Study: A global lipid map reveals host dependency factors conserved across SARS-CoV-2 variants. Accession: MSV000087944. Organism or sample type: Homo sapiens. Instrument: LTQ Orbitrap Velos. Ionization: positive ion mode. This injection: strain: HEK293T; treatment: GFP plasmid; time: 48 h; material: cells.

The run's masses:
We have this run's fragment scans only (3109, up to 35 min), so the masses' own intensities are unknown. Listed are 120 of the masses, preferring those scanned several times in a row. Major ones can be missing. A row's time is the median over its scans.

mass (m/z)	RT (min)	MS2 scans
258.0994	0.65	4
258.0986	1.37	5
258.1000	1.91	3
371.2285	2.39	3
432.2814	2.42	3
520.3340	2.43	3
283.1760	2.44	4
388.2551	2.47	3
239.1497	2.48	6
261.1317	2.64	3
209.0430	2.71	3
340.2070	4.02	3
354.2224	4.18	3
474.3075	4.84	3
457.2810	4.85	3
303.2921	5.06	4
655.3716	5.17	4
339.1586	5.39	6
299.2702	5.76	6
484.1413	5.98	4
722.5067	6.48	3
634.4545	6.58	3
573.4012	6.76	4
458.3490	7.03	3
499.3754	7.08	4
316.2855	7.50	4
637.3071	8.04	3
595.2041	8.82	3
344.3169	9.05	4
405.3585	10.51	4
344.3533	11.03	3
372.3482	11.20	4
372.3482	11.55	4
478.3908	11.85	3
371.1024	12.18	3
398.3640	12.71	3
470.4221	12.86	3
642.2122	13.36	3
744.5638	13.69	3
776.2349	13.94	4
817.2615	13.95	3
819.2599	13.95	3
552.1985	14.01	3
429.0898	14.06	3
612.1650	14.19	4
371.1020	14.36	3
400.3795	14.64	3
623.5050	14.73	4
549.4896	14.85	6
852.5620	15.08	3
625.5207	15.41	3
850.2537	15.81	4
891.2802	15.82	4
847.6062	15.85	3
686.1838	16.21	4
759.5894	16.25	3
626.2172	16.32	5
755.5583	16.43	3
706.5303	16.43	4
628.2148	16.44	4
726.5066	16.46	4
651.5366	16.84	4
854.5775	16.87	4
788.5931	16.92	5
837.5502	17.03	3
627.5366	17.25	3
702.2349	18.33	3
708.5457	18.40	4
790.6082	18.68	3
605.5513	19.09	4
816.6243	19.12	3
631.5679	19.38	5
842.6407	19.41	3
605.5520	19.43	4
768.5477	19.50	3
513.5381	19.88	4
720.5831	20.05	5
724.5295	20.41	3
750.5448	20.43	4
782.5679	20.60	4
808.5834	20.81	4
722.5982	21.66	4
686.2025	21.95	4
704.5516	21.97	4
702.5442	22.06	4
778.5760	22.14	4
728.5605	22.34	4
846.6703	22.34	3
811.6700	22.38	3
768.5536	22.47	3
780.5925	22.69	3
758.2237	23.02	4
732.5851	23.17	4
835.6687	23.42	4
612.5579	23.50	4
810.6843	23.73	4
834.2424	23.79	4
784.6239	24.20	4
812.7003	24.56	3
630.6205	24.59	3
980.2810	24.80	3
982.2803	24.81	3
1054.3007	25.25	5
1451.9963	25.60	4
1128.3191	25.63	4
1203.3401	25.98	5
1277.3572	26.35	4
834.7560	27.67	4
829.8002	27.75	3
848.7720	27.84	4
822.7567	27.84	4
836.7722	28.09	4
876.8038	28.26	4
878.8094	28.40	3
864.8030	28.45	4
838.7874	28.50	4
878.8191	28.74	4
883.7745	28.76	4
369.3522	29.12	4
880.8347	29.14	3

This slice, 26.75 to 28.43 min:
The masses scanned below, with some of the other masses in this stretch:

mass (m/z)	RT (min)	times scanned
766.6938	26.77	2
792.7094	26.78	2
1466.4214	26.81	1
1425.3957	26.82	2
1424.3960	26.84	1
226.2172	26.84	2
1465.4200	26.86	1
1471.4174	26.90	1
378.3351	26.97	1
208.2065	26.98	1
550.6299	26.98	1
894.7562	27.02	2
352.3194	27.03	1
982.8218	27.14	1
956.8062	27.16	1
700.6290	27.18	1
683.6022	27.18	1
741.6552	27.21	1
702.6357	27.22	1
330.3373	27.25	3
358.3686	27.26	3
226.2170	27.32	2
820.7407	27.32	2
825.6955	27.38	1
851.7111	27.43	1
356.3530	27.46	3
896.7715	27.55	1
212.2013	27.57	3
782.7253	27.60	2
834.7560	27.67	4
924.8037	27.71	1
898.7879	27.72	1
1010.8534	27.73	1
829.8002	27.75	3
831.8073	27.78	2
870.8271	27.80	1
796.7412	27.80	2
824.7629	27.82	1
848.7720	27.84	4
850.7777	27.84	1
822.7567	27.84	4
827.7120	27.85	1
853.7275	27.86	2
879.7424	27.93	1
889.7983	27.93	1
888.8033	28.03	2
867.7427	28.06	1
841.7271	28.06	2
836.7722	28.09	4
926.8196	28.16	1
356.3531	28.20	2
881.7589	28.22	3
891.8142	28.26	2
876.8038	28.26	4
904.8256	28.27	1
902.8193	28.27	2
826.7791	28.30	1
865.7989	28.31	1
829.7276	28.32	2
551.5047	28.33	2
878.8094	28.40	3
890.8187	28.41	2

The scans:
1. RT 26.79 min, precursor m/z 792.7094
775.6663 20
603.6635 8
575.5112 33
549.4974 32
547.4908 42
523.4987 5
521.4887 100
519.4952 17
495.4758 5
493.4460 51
Composition C49H94NO6+; not identified further.

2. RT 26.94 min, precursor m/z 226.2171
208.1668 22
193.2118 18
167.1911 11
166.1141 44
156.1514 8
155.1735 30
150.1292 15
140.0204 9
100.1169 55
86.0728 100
Tentative composition C14H28NO+. This scan alone may not settle the call. Much of the strong signal is not assigned to this ion.

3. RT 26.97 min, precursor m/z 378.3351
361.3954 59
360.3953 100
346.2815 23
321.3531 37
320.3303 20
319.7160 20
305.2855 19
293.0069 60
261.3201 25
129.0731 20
Composition C22H45NNaO2+; not identified further. This ion alone may not settle the call. Much of the strong signal is not assigned to this ion.

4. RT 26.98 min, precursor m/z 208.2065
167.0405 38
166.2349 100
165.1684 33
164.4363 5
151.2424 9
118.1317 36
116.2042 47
Composition C14H26N+; not identified further. Much of the strong signal is not assigned to this ion.

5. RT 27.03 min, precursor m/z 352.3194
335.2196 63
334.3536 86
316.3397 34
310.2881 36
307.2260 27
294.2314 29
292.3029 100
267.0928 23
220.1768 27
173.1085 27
Tentative composition C20H43NNaO2+. This ion alone may not settle the call. Much of the strong signal is not assigned to this ion.

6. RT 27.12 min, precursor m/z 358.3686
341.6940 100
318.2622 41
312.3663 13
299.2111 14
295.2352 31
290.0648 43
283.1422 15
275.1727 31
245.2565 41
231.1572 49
Tentative composition C22H48NO2+.

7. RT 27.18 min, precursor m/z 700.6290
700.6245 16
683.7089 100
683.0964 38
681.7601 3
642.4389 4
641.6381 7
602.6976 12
Tentative composition C42H86NO4S+. This scan alone may not settle the call. Much of the strong signal is not assigned to this ion.

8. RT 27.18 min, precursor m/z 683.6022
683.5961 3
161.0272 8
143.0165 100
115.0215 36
Tentative composition C42H83O4S+.
Peak assignments:
  115.0215: C5H7OS+
  143.0165: C6H7O2S+
  161.0272: C6H9O3S+
  683.5961: C42H83O4S+ (precursor)

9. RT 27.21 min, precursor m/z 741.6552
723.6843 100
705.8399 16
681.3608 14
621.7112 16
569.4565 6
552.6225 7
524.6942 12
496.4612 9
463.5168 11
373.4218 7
Tentative composition C44H89N2O4S+. This ion alone may not settle the call.

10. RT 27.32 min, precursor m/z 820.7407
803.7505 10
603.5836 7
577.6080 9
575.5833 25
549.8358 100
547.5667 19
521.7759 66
Tentative composition C51H98NO6+. Much of the strong signal is not assigned to this ion.

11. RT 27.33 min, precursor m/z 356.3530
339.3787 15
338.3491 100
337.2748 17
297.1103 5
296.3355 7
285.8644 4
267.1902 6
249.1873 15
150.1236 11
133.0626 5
Tentative composition C22H46NO2+. Much of the strong signal is not assigned to this ion.

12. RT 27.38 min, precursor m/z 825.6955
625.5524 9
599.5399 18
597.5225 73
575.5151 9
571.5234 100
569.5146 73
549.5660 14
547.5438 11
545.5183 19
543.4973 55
Tentative composition C51H94NaO6+. This scan alone may not settle the call.

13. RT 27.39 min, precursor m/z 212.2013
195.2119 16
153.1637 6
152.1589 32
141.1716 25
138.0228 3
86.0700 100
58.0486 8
Tentative composition C13H26NO+. Much of the strong signal is not assigned to this ion.

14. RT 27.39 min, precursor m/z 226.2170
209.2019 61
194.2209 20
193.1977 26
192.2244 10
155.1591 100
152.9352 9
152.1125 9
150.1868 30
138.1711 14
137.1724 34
Tentative composition C14H28NO+. This scan alone may not settle the call. Much of the strong signal is not assigned to this ion.

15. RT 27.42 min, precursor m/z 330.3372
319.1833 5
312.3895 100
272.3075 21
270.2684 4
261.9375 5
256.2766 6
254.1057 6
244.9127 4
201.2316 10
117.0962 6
Tentative composition C20H44NO2+. Much of the strong signal is not assigned to this ion.

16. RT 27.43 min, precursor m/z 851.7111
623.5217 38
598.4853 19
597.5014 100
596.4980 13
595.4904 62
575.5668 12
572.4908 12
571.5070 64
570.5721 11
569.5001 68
Composition C53H96NaO6+; not identified further. This scan alone may not settle the call.

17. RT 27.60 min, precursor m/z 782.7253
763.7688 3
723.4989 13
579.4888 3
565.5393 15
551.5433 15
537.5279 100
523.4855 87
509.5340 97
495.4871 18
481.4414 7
Tentative composition C48H96NO6+.

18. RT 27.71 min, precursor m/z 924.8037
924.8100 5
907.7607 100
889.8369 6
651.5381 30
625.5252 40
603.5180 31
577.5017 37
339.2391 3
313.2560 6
Composition C59H106NO6+; not identified further.

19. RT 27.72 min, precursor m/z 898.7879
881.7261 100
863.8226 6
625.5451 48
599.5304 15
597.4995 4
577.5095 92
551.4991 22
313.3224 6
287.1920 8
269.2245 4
Tentative composition C57H104NO6+.
Peak assignments:
  577.5095: C36H67NO4+•
  599.5304: C39H69NO3+•
  625.5451: C41H71NO3+•

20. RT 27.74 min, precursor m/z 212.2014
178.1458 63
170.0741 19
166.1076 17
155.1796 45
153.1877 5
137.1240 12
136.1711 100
Tentative composition C13H26NO+. Much of the strong signal is not assigned to this ion.

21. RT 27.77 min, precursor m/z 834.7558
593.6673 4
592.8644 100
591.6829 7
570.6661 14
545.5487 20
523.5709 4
Tentative composition C52H100NO6+. This scan alone may not settle the call. Much of the strong signal is not assigned to this ion.

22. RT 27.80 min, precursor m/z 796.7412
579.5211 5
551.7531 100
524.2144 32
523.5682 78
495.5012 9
Tentative composition C49H98NO6+. Much of the strong signal is not assigned to this ion.

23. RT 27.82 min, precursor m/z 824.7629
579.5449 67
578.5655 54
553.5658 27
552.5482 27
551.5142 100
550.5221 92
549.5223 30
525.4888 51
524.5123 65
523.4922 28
Tentative composition C51H100NO6+. The selected precursor is its M+2 isotope peak.

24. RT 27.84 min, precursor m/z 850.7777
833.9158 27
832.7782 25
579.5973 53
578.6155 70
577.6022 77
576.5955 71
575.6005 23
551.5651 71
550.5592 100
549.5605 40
Tentative composition C53H102NO6+. The selected precursor is its M+2 isotope peak.

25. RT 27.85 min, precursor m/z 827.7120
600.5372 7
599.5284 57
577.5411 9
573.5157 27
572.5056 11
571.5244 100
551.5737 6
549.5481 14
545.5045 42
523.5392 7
Composition C51H96NaO6+; not identified further. This scan alone may not settle the call.

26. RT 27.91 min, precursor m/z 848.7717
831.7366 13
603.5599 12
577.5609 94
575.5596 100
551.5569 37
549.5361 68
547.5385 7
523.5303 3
Tentative composition C53H102NO6+. This scan alone may not settle the call.

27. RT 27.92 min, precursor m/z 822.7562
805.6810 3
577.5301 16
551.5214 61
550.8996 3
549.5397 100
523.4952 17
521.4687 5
Tentative composition C51H100NO6+. Much of the strong signal is not assigned to this ion.

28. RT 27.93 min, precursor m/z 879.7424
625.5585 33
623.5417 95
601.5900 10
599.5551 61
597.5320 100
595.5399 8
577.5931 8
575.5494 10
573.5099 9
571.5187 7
Tentative composition C55H100NaO6+. This scan alone may not settle the call.
Peak assignments:
  573.5099: C34H69O6+
  577.5931: C39H77O2+
  601.5900: C39H78NaO2+
  623.5417: C42H71O3+
  625.5585: C42H73O3+

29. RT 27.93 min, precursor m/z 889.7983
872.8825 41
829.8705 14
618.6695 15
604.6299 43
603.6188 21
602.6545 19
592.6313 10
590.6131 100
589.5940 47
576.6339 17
Tentative composition C55H105N2O6+. This ion alone may not settle the call.
Peak assignments:
  589.5940: C40H77O2+
  603.6188: C40H79N2O+

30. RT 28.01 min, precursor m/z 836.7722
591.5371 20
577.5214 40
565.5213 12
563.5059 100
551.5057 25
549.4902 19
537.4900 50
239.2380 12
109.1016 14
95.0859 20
Lipid: TG 49:1 (C52H98O6, [M+NH4]+).
Peak assignments:
  95.0859: C7H11+
  109.1016: C8H13+
  239.2380: C16H31O+
  537.4900: C34H65O4+
  549.4902: C35H65O4+
  551.5057: C35H67O4+
  563.5059: C36H67O4+
  565.5213: C36H69O4+
  577.5214: C37H69O4+
  591.5371: C38H71O4+

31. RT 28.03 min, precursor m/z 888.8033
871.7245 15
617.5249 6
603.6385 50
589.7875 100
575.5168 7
Tentative composition C56H106NO6+. This scan alone may not settle the call. Much of the strong signal is not assigned to this ion.

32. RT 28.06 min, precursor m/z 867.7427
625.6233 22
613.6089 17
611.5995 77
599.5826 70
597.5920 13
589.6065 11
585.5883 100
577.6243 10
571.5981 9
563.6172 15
Composition C54H100NaO6+; not identified further. This scan alone may not settle the call.

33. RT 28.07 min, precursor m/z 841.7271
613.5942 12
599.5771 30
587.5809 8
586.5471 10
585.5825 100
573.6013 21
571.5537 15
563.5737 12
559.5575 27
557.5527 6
Appears at about the same time as scan 30, and together they fit one molecule, C52H98O6, as [M+NH4]+ there and [M+Na]+ here. The ion is then C52H98NaO6+.
Peak assignments:
  557.5527: C35H73O4+
  585.5825: C37H77O4+
  613.5942: C42H77O2+

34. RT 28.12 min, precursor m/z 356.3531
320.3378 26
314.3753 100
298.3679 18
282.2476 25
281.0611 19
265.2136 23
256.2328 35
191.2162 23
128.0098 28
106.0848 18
Tentative composition C22H46NO2+.

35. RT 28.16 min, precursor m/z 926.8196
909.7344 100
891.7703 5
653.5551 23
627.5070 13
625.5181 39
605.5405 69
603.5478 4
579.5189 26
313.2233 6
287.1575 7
Composition C59H108NO6+; not identified further.

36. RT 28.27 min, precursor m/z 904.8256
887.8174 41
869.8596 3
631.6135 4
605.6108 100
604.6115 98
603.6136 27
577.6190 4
Composition C57H108NO6+; not identified further. The selected precursor is its M+2 isotope peak.

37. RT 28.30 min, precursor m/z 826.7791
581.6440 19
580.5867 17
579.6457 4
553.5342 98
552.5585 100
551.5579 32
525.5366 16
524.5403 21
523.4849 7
Tentative composition C51H102NO6+. The selected precursor is its M+2 isotope peak.

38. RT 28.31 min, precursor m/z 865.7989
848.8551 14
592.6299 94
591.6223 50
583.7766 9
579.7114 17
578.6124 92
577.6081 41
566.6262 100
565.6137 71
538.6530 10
Tentative composition C53H105N2O6+. This scan alone may not settle the call.
Peak assignments:
  566.6262: C38H80NO+
  591.6223: C39H79N2O+

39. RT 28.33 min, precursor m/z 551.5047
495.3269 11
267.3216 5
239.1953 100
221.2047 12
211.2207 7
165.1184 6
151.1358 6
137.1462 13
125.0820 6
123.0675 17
Tentative composition C35H67O4+. This scan alone may not settle the call.

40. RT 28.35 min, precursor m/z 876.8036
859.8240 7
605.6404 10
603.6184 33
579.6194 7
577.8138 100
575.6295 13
Tentative composition C55H106NO6+. Much of the strong signal is not assigned to this ion.

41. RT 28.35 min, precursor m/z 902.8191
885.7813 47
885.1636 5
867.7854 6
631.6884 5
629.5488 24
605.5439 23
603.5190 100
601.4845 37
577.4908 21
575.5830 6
Composition C57H108NO6+; not identified further.

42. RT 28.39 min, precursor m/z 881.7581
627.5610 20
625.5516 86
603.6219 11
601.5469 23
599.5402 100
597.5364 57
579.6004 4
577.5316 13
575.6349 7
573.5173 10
Composition C55H102NaO6+; not identified further. This scan alone may not settle the call.

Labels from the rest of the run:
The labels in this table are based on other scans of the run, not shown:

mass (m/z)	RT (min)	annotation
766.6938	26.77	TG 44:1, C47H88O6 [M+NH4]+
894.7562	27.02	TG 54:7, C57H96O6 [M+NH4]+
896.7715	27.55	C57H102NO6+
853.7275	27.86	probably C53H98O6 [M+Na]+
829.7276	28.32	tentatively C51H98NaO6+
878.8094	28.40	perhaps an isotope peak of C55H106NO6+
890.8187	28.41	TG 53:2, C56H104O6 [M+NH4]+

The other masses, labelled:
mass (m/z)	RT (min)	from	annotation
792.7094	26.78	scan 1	probably C49H94NO6+
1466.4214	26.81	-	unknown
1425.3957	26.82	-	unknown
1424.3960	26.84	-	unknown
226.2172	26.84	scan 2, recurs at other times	tentatively C14H28NO+ (the spectrum may be mixed) (perhaps background, or a peak's tail)
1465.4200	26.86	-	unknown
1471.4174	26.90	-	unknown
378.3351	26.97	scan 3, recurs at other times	probably C22H45NNaO2+ (the spectrum may be mixed) (perhaps background, or a peak's tail)
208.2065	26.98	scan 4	probably C14H26N+ (the spectrum may be mixed)
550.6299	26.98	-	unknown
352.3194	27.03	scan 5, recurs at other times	tentatively C20H43NNaO2+ (the spectrum may be mixed) (perhaps background, or a peak's tail)
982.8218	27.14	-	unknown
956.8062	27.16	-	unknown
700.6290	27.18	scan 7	tentatively C42H86NO4S+ (the spectrum may be mixed)
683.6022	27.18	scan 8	tentatively C42H83O4S+
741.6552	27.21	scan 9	tentatively C44H89N2O4S+
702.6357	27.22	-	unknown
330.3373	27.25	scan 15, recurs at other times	tentatively C20H44NO2+ (the spectrum may be mixed) (perhaps background, or a peak's tail)
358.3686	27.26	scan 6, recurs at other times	tentatively C22H48NO2+ (perhaps background, or a peak's tail)
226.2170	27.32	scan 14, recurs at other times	tentatively C14H28NO+ (the spectrum may be mixed) (perhaps background, or a peak's tail)
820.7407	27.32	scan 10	tentatively C51H98NO6+ (the spectrum may be mixed)
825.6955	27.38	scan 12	tentatively C51H94NaO6+
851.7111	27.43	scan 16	probably C53H96NaO6+
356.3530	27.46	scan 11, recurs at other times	tentatively C22H46NO2+ (the spectrum may be mixed) (perhaps background, or a peak's tail)
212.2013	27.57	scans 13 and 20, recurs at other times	tentatively C13H26NO+ (the spectrum may be mixed) (perhaps background, or a peak's tail)
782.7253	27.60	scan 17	tentatively C48H96NO6+
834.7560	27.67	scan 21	tentatively C52H100NO6+ (the spectrum may be mixed)
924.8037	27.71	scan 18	probably C59H106NO6+
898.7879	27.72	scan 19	tentatively C57H104NO6+
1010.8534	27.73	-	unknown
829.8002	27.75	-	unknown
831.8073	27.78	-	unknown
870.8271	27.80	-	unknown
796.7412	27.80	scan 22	tentatively C49H98NO6+ (the spectrum may be mixed)
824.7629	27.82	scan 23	perhaps an isotope peak of C51H100NO6+
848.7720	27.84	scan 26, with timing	probably [M+NH4]+ of the molecule that gives 853.7275 (C53H98O6)
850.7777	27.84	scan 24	perhaps an isotope peak of C53H102NO6+
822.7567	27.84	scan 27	tentatively C51H100NO6+ (the spectrum may be mixed)
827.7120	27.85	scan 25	probably C51H96NaO6+
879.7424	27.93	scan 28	tentatively C55H100NaO6+
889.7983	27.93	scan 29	tentatively C55H105N2O6+
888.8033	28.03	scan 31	tentatively C56H106NO6+ (the spectrum may be mixed)
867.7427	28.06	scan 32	probably C54H100NaO6+
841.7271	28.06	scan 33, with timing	probably [M+Na]+ of the molecule that gives 836.7722 (TG 49:1)
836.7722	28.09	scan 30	TG 49:1, C52H98O6 [M+NH4]+
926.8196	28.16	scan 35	probably C59H108NO6+
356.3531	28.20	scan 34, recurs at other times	tentatively C22H46NO2+ (perhaps background, or a peak's tail)
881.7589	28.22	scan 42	probably C55H102NaO6+
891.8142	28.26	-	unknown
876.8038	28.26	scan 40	tentatively C55H106NO6+ (the spectrum may be mixed)
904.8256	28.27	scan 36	perhaps an isotope peak of C57H108NO6+
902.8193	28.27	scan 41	probably C57H108NO6+
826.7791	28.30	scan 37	perhaps an isotope peak of C51H102NO6+
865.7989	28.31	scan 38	tentatively C53H105N2O6+
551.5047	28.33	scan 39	tentatively C35H67O4+

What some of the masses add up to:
- At 27.86 min, 2 masses probably come from one molecule, C53H98O6: 853.7275 [M+Na]+ and 848.7720 [M+NH4]+.
- At 28.09 min, 2 masses probably come from one molecule, TG 49:1 (C52H98O6): 836.7722 [M+NH4]+ and 841.7271 [M+Na]+.